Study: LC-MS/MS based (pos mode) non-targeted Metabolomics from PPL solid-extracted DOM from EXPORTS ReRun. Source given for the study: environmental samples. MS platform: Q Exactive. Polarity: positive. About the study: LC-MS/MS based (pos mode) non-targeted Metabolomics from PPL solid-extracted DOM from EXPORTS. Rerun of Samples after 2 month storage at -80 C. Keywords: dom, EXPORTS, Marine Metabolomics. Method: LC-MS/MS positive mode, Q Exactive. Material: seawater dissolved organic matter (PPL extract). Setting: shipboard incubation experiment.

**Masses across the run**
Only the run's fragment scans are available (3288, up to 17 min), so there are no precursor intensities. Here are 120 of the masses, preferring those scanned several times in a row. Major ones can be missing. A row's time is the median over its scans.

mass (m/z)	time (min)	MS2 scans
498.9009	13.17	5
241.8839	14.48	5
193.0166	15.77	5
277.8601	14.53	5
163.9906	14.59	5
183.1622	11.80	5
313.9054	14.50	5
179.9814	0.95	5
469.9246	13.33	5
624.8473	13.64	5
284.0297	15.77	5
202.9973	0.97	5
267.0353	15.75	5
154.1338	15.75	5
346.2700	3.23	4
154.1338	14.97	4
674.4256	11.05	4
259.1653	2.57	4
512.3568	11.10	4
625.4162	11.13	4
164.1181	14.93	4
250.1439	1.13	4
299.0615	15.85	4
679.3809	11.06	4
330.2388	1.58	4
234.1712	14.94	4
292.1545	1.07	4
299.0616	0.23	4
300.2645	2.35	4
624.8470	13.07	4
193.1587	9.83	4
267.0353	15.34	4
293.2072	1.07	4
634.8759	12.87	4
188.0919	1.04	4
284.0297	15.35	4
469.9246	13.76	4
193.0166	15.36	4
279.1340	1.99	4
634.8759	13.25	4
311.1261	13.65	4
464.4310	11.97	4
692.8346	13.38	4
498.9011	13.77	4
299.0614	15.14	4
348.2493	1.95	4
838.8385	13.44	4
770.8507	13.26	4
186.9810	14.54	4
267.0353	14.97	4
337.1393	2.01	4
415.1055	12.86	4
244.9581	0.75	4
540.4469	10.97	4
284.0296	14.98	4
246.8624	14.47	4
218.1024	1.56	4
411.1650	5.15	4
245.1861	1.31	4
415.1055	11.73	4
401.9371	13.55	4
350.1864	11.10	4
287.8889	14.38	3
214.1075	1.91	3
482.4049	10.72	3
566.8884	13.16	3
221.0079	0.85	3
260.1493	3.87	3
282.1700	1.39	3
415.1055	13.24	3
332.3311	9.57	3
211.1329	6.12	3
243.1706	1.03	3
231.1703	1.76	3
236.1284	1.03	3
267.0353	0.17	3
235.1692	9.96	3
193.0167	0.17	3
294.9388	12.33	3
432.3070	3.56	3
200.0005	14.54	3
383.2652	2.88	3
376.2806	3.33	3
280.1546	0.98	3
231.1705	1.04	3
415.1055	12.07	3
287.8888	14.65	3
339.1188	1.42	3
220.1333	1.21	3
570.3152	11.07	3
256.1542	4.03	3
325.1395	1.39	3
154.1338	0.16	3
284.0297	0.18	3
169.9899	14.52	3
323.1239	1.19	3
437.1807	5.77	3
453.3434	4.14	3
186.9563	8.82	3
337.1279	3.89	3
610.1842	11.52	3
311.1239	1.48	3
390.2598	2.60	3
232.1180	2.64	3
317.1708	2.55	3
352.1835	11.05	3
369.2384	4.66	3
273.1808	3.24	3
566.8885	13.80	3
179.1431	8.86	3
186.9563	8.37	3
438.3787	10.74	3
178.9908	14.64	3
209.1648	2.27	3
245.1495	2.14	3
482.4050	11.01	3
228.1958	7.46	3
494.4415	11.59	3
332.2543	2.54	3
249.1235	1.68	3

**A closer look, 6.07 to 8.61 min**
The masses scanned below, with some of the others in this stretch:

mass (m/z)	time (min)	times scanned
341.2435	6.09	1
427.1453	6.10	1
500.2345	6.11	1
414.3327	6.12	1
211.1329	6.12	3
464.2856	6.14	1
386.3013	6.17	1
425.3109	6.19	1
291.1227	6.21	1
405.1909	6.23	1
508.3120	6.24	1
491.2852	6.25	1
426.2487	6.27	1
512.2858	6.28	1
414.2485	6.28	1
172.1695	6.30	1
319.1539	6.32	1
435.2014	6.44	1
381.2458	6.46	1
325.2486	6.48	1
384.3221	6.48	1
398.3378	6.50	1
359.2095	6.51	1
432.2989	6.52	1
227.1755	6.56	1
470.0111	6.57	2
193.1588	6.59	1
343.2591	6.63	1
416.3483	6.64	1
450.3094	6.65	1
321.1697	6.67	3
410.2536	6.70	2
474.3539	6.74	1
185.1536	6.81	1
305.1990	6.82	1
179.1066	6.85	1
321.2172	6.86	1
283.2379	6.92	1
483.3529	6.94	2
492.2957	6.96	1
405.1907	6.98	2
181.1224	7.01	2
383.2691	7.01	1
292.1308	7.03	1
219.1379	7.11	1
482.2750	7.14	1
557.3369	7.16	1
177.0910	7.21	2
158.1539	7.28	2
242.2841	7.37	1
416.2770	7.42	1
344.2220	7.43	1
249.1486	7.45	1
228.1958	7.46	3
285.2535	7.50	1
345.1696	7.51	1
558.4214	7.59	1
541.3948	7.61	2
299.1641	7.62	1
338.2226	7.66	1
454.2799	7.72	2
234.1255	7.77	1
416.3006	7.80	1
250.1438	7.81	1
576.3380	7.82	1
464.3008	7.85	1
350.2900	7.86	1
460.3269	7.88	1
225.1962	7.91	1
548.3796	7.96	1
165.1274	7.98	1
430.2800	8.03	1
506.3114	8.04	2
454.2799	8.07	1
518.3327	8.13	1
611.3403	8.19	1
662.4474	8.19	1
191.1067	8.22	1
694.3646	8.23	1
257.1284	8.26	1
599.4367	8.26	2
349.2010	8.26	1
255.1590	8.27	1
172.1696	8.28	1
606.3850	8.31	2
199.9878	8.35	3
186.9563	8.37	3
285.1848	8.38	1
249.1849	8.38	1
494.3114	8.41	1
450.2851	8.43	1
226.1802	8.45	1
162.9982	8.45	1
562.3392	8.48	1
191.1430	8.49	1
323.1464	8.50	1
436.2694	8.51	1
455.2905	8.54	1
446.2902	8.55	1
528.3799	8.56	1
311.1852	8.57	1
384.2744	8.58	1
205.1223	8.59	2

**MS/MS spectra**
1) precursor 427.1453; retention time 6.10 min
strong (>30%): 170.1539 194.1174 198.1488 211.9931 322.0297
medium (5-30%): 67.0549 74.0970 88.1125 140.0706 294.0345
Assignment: Fragments with one fitting formula: 170.1539 C10H20NO+, 140.0706 C7H10NO2+, 88.1125 C5H14N+, 74.0970 C4H12N+, 67.0549 C5H7+.

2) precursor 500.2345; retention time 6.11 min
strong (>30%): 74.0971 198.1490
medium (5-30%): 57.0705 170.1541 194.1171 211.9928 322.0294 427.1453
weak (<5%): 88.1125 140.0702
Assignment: Fragments with one fitting formula: 170.1541 C10H20NO+, 74.0971 C4H12N+, 57.0705 C4H9+. Candidate ion formulas, none certain: C20H38NO13+ 0.38.

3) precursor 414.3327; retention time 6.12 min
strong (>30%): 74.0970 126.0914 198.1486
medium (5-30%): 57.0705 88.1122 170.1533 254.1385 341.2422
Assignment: Fragments with one fitting formula: 126.0914 C7H12NO+, 88.1122 C5H14N+, 74.0970 C4H12N+, 57.0705 C4H9+.

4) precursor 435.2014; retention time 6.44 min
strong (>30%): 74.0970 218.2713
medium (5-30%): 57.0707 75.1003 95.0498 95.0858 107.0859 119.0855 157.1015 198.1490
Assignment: Fragments with one fitting formula: 157.1015 C12H13+, 119.0855 C9H11+, 107.0859 C8H11+, 95.0858 C7H11+, 95.0498 C6H7O+, 74.0970 C4H12N+.

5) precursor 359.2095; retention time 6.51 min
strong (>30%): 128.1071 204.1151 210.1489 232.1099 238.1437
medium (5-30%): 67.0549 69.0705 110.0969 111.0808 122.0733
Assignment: Fragments with one fitting formula: 128.1071 C7H14NO+, 111.0808 C7H11O+, 110.0969 C7H12N+, 69.0705 C5H9+.

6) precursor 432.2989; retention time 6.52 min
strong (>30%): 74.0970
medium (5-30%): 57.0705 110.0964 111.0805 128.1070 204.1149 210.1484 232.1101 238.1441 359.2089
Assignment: Fragments with one fitting formula: 128.1070 C7H14NO+, 111.0805 C7H11O+, 110.0964 C7H12N+, 74.0970 C4H12N+, 57.0705 C4H9+.

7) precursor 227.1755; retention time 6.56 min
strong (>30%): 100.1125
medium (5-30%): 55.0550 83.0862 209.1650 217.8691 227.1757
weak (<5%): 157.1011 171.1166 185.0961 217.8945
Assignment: C12H23N2O2+; most likely C12H22N2O2 as [M+H]+. No structure assigned. This scan alone may not settle the call. (p = 0.74).
Peak formulas, by exact mass: 55.0550 C4H7+; 83.0862 C6H11+; 100.1125 C6H14N+; 209.1650 C12H21N2O+; 227.1757 C12H23N2O2+ precursor

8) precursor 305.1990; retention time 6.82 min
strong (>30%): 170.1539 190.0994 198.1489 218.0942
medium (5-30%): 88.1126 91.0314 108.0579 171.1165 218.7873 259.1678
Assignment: Fragments with one fitting formula: 170.1539 C10H20NO+, 88.1126 C5H14N+. Candidate ion formulas, none certain: C15H30ClN2O2+ 0.10.

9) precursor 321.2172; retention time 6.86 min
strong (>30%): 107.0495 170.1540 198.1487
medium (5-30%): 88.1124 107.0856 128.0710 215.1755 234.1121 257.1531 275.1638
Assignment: C18H29N2O3+; most likely C18H28N2O3 as [M+H]+. No structure assigned. (p = 0.96).
Peak formulas, by exact mass: 88.1124 C5H14N+; 107.0495 C7H7O+; 107.0856 C8H11+; 128.0710 C6H10NO2+; 170.1540 C10H20NO+; 198.1487 C11H20NO2+; 215.1755 C11H23N2O2+; 234.1121 C13H16NO3+

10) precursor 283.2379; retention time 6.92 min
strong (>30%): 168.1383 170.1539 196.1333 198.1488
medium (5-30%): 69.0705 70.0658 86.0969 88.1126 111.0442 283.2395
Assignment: The ion is C16H31N2O2+. (p = 0.99).
Peak formulas, by exact mass: 69.0705 C5H9+; 70.0658 C4H8N+; 86.0969 C5H12N+; 88.1126 C5H14N+; 111.0442 C6H7O2+; 168.1383 C10H18NO+; 170.1539 C10H20NO+; 196.1333 C11H18NO2+; 198.1488 C11H20NO2+; 283.2395 C16H31N2O2+ precursor

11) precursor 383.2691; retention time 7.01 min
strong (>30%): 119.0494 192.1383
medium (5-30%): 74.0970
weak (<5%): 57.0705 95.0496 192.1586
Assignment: The ion is C24H35N2O2+. (p = 0.97).
Peak formulas, by exact mass: 74.0970 C4H12N+; 95.0496 C6H7O+; 119.0494 C8H7O+; 192.1383 C12H18NO+

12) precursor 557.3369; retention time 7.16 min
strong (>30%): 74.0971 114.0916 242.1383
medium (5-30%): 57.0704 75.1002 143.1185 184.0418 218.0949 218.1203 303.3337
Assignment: Fragments with one fitting formula: 143.1185 C7H15N2O+, 114.0916 C6H12NO+, 74.0971 C4H12N+, 57.0704 C4H9+.

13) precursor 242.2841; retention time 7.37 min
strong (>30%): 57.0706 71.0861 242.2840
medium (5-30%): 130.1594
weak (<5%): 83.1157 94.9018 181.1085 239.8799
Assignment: The ion is C16H36N+. (p = 1.00).
Peak formulas, by exact mass: 57.0706 C4H9+; 71.0861 C5H11+; 130.1594 C8H20N+; 242.2840 C16H36N+ precursor

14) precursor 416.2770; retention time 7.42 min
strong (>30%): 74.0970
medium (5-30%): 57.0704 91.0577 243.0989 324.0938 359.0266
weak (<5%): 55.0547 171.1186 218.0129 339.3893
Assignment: The ion is C18H43NO7P+. (p = 0.99). Class: Organic phosphoric acids and derivatives.
Peak formulas, by exact mass: 55.0547 C4H7+; 57.0704 C4H9+; 243.0989 C8H20O6P+

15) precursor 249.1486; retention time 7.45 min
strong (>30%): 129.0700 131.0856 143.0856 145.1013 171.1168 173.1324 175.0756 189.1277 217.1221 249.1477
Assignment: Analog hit: a known compound | COC(=O)C1=CC(O)C23OOC1CC2(C)CCC3C(C)C | [M+H-2H2O]+ | delta -12.0000 | -C. 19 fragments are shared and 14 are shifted. That gives C15H21O3+. The formula is firmer than the structure.
Peak formulas, by exact mass: 131.0856 C10H11+; 143.0856 C11H11+; 145.1013 C11H13+; 171.1168 C13H15+; 173.1324 C13H17+; 175.0756 C11H11O2+; 189.1277 C13H17O+; 217.1221 C14H17O2+; 249.1477 C15H21O3+ precursor

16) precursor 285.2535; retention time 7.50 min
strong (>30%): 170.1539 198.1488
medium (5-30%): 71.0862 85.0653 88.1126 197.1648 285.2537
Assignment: The ion is C16H33N2O2+. (p = 1.00).
Peak formulas, by exact mass: 71.0862 C5H11+; 85.0653 C5H9O+; 88.1126 C5H14N+; 170.1539 C10H20NO+; 197.1648 C11H21N2O+; 198.1488 C11H20NO2+; 285.2537 C16H33N2O2+ precursor

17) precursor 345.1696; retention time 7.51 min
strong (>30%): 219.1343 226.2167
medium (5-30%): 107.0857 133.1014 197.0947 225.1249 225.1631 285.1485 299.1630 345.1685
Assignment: The ion is C20H25O5+. Some main peaks are unassigned, so the spectrum may be mixed.

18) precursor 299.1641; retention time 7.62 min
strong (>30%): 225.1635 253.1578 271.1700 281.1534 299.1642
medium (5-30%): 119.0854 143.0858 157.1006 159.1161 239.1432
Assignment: The ion is C19H23O3+. (p = 1.00).
Peak formulas, by exact mass: 119.0854 C9H11+; 143.0858 C11H11+; 157.1006 C12H13+; 225.1635 C17H21+; 239.1432 C17H19O+; 271.1700 C18H23O2+; 281.1534 C19H21O2+; 299.1642 C19H23O3+ precursor

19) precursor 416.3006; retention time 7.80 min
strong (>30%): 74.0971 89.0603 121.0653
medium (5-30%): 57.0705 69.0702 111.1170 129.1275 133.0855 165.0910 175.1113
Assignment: The ion is C22H42NO6+. (p = 1.00).
Peak formulas, by exact mass: 57.0705 C4H9+; 69.0702 C5H9+; 111.1170 C8H15+; 121.0653 C8H9O+; 129.1275 C8H17O+; 165.0910 C10H13O2+; 175.1113 C12H15O+

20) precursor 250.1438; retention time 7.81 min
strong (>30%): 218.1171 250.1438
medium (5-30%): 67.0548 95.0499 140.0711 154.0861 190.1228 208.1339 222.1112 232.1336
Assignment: The ion is C14H20NO3+. (p = 1.00).
Peak formulas, by exact mass: 67.0548 C5H7+; 95.0499 C6H7O+; 140.0711 C7H10NO2+; 154.0861 C8H12NO2+; 190.1228 C12H16NO+; 208.1339 C12H18NO2+; 232.1336 C14H18NO2+; 250.1438 C14H20NO3+ precursor

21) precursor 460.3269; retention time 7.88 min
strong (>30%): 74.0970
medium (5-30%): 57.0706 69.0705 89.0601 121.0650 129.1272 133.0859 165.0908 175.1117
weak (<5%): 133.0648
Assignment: Best ion formula, uncertain: C24H46NO7+. (p = 0.69).
Peak formulas, by exact mass: 57.0706 C4H9+; 69.0705 C5H9+; 121.0650 C8H9O+; 129.1272 C8H17O+; 133.0648 C9H9O+; 165.0908 C10H13O2+; 175.1117 C12H15O+

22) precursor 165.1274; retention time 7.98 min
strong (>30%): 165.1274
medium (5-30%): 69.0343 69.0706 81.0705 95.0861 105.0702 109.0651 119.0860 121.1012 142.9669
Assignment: The ion is C11H17O+. (p = 1.00).
Peak formulas, by exact mass: 69.0343 C4H5O+; 69.0706 C5H9+; 81.0705 C6H9+; 95.0861 C7H11+; 105.0702 C8H9+; 109.0651 C7H9O+; 119.0860 C9H11+; 121.1012 C9H13+; 165.1274 C11H17O+ precursor

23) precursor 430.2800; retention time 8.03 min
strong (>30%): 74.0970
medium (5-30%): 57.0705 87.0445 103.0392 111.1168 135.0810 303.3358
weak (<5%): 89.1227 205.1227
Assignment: Candidate ion formulas, none certain: C22H40NO7+ 0.87. Under C22H40NO7+: fragment formulas: 205.1227 C13H17O2+, 135.0810 C9H11O+, 111.1168 C8H15+, 103.0392 C4H7O3+, 87.0445 C4H7O2+, 74.0970 C4H12N+, 57.0705 C4H9+.

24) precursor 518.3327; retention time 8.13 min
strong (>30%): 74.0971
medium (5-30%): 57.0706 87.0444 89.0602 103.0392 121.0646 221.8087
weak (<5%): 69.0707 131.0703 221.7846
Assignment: Best ion formula, uncertain: C26H48NO9+. (p = 0.66).
Peak formulas, by exact mass: 57.0706 C4H9+; 87.0444 C4H7O2+; 89.0602 C4H9O2+; 103.0392 C4H7O3+; 121.0646 C8H9O+; 131.0703 C6H11O3+

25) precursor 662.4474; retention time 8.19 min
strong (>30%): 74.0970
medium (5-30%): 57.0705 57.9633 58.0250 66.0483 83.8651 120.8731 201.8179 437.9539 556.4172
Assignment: Fragments with one fitting formula: 74.0970 C4H12N+, 57.0705 C4H9+. Candidate ion formulas, none certain: C34H64NO11+ 0.15.

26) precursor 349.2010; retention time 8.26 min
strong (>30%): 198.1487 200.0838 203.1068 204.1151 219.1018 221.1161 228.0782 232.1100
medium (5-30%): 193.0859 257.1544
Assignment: The ion is C20H29O5+. (p = 1.00).
Peak formulas, by exact mass: 193.0859 C11H13O3+; 200.0838 C13H12O2+•; 203.1068 C13H15O2+; 204.1151 C13H16O2+•; 219.1018 C13H15O3+; 232.1100 C14H16O3+•; 257.1544 C17H21O2+

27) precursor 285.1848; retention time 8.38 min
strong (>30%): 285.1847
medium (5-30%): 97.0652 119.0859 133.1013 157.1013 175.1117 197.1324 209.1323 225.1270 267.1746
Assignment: The ion is C19H25O2+. (p = 1.00).
Peak formulas, by exact mass: 97.0652 C6H9O+; 119.0859 C9H11+; 133.1013 C10H13+; 157.1013 C12H13+; 175.1117 C12H15O+; 197.1324 C15H17+; 209.1323 C16H17+; 225.1270 C16H17O+; 267.1746 C19H23O+; 285.1847 C19H25O2+ precursor
Candidates, with the chance of each: 0.25 Androsta-4,6-diene-3,17-dione, CC12CCC3C(C=CC4=CC(=O)CCC43C)C1CCC2=O as [M+H]+; 0.04 6beta-hydroxyandrost-4-ene-3,17-dione, CC12CCC3C(CC(O)C4=CC(=O)CCC43C)C1CCC2=O as [M+H-H2O]+; 0.03 CC12CCC3C4(C)CCC(=O)C=C4CCC3(O)C1CCC2=O as [M+H-H2O]+; 0.68 none of these

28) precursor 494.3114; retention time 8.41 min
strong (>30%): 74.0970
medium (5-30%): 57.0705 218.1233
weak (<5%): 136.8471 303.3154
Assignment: Best ion formula, uncertain: C27H44NO7+. Another ion of the same compound would help confirm this. (p = 0.79).
Peak formulas, by exact mass: 57.0705 C4H9+; 74.0970 C4H12N+

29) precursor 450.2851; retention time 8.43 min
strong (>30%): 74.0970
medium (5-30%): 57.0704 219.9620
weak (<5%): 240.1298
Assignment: Candidate ion formulas, none certain: C25H40NO6+ 0.59. Under C25H40NO6+: fragment formulas: 74.0970 C4H12N+, 57.0704 C4H9+.

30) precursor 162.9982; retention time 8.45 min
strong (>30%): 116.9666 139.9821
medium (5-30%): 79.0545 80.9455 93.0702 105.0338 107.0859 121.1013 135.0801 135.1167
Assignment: Reads as inorganic or metal-containing ion. This scan alone may not settle the call. (p = 0.78)

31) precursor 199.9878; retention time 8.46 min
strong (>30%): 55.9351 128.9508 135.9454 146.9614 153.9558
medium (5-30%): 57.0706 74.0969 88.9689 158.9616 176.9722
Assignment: Reads as inorganic or metal-containing ion. (p = 0.80)

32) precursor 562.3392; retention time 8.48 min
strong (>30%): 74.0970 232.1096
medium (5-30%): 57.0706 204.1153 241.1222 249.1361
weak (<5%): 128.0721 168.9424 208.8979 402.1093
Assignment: Fragments with one fitting formula: 74.0970 C4H12N+. Candidate ion formulas, none certain: C31H48NO8+ 0.08.

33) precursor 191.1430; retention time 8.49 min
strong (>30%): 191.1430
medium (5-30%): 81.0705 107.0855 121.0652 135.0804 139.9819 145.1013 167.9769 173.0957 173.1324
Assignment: The ion is C13H19O+. (p = 0.98).
Peak formulas, by exact mass: 81.0705 C6H9+; 107.0855 C8H11+; 121.0652 C8H9O+; 135.0804 C9H11O+; 145.1013 C11H13+; 173.1324 C13H17+; 191.1430 C13H19O+ precursor

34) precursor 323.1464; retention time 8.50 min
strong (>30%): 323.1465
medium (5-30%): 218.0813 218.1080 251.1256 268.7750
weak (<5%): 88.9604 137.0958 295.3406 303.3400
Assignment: Best ion formula, uncertain: C15H24NaO6+. This scan alone may not settle the call.

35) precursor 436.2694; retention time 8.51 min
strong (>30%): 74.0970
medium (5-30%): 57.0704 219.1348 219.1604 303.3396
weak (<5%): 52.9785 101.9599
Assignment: Fragments with one fitting formula: 74.0970 C4H12N+, 57.0704 C4H9+.

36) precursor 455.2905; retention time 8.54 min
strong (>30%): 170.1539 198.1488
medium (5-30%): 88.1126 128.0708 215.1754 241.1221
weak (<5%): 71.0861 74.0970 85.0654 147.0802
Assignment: Best ion formula, uncertain: C27H39N2O4+. (p = 0.85).
Peak formulas, by exact mass: 74.0970 C4H12N+; 88.1126 C5H14N+; 128.0708 C6H10NO2+; 147.0802 C10H11O+; 170.1539 C10H20NO+; 198.1488 C11H20NO2+; 215.1754 C11H23N2O2+; 241.1221 C16H17O2+

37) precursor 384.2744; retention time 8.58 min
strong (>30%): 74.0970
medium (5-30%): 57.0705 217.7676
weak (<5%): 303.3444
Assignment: The ion is C21H38NO5+. (p = 0.90).
Peak formulas, by exact mass: 57.0705 C4H9+; 74.0970 C4H12N+

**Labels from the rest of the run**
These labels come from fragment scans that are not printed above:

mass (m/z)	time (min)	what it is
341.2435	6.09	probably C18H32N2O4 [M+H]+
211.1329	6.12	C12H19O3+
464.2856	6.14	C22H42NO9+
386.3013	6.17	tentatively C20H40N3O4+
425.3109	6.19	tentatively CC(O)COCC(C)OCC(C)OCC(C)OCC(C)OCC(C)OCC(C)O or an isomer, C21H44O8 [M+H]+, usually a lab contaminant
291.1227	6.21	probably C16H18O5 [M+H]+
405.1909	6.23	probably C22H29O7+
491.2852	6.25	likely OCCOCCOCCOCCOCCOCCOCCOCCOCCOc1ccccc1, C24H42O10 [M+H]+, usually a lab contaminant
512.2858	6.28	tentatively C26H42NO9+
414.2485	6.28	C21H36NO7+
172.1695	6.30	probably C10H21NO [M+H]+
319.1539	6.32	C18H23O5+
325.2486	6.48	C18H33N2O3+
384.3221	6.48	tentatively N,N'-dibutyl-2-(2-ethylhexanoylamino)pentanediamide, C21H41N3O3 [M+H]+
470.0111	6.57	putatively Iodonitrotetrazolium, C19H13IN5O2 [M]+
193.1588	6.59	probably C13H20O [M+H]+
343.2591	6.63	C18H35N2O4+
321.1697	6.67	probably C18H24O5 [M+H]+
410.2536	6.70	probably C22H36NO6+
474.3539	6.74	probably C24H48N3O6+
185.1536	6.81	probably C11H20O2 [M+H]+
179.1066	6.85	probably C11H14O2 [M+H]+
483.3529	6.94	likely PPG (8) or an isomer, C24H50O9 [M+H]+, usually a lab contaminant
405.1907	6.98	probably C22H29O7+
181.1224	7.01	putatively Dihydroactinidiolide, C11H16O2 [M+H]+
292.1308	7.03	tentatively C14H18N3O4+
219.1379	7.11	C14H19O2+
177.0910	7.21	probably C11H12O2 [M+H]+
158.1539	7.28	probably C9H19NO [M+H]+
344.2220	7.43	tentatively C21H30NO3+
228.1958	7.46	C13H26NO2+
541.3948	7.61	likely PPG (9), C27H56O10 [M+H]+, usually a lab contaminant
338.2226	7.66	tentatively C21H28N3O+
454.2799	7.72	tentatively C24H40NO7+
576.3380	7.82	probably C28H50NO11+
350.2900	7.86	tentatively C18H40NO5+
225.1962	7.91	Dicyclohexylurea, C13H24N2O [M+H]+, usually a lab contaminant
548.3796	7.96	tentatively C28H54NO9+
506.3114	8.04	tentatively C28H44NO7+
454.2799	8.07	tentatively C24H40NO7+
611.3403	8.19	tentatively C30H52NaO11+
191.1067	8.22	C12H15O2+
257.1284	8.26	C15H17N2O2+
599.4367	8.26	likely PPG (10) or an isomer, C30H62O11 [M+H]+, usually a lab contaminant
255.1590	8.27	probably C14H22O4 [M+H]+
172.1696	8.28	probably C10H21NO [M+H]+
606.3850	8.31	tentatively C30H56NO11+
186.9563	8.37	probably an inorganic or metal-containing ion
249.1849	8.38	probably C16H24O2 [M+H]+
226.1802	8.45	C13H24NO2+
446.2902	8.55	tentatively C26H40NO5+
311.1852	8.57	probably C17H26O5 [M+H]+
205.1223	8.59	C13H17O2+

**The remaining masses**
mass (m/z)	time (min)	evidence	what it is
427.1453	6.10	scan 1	unknown
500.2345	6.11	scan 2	unknown
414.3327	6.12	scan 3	unknown
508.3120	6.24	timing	probably [M+NH4]+ of the molecule that gives 491.2852 (likely OCCOCCOCCOCCOCCOCCOCCOCCOCCOc1ccccc1), usually a lab contaminant
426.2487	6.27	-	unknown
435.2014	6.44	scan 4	unknown
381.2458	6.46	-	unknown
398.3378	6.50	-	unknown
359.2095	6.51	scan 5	unknown
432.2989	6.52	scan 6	unknown
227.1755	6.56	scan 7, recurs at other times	probably C12H22N2O2 [M+H]+ (perhaps background, or a peak's tail)
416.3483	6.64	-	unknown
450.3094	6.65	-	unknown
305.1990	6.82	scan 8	unknown
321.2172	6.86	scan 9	probably C18H28N2O3 [M+H]+
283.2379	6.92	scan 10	C16H31N2O2+
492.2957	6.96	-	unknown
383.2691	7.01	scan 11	C24H35N2O2+
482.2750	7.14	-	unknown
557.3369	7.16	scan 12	unknown
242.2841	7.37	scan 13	C16H36N+
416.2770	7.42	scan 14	C18H43NO7P+
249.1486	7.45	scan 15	C15H21O3+
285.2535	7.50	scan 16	C16H33N2O2+
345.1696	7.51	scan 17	probably C20H25O5+ (the spectrum may be mixed)
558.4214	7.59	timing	probably [M+NH4]+ of the molecule that gives 541.3948 (likely PPG (9)), usually a lab contaminant
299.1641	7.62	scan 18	C19H23O3+
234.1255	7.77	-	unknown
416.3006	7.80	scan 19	C22H42NO6+
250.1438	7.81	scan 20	C14H20NO3+
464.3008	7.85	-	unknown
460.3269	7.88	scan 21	tentatively C24H46NO7+
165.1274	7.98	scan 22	C11H17O+
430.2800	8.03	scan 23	unknown
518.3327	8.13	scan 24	tentatively C26H48NO9+
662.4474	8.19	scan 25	unknown
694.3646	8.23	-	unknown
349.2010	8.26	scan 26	C20H29O5+
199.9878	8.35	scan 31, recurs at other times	probably an inorganic or metal-containing ion (perhaps background, or a peak's tail)
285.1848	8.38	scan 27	C19H25O2+
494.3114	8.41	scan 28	tentatively C27H44NO7+
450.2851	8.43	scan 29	unknown
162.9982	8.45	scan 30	probably an inorganic or metal-containing ion
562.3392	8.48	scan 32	unknown
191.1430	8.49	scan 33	C13H19O+
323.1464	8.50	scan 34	tentatively C15H24NaO6+
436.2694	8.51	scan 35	unknown
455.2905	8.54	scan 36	tentatively C27H39N2O4+
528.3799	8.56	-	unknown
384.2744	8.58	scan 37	C21H38NO5+

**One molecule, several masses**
- At 6.25 min, 2 masses probably come from one molecule, likely OCCOCCOCCOCCOCCOCCOCCOCCOCCOc1ccccc1 (C24H42O10), usually a lab contaminant: 491.2852 [M+H]+ and 508.3120 [M+NH4]+.
- At 7.61 min, 2 masses probably come from one molecule, likely PPG (9) (C27H56O10), usually a lab contaminant: 541.3948 [M+H]+ and 558.4214 [M+NH4]+.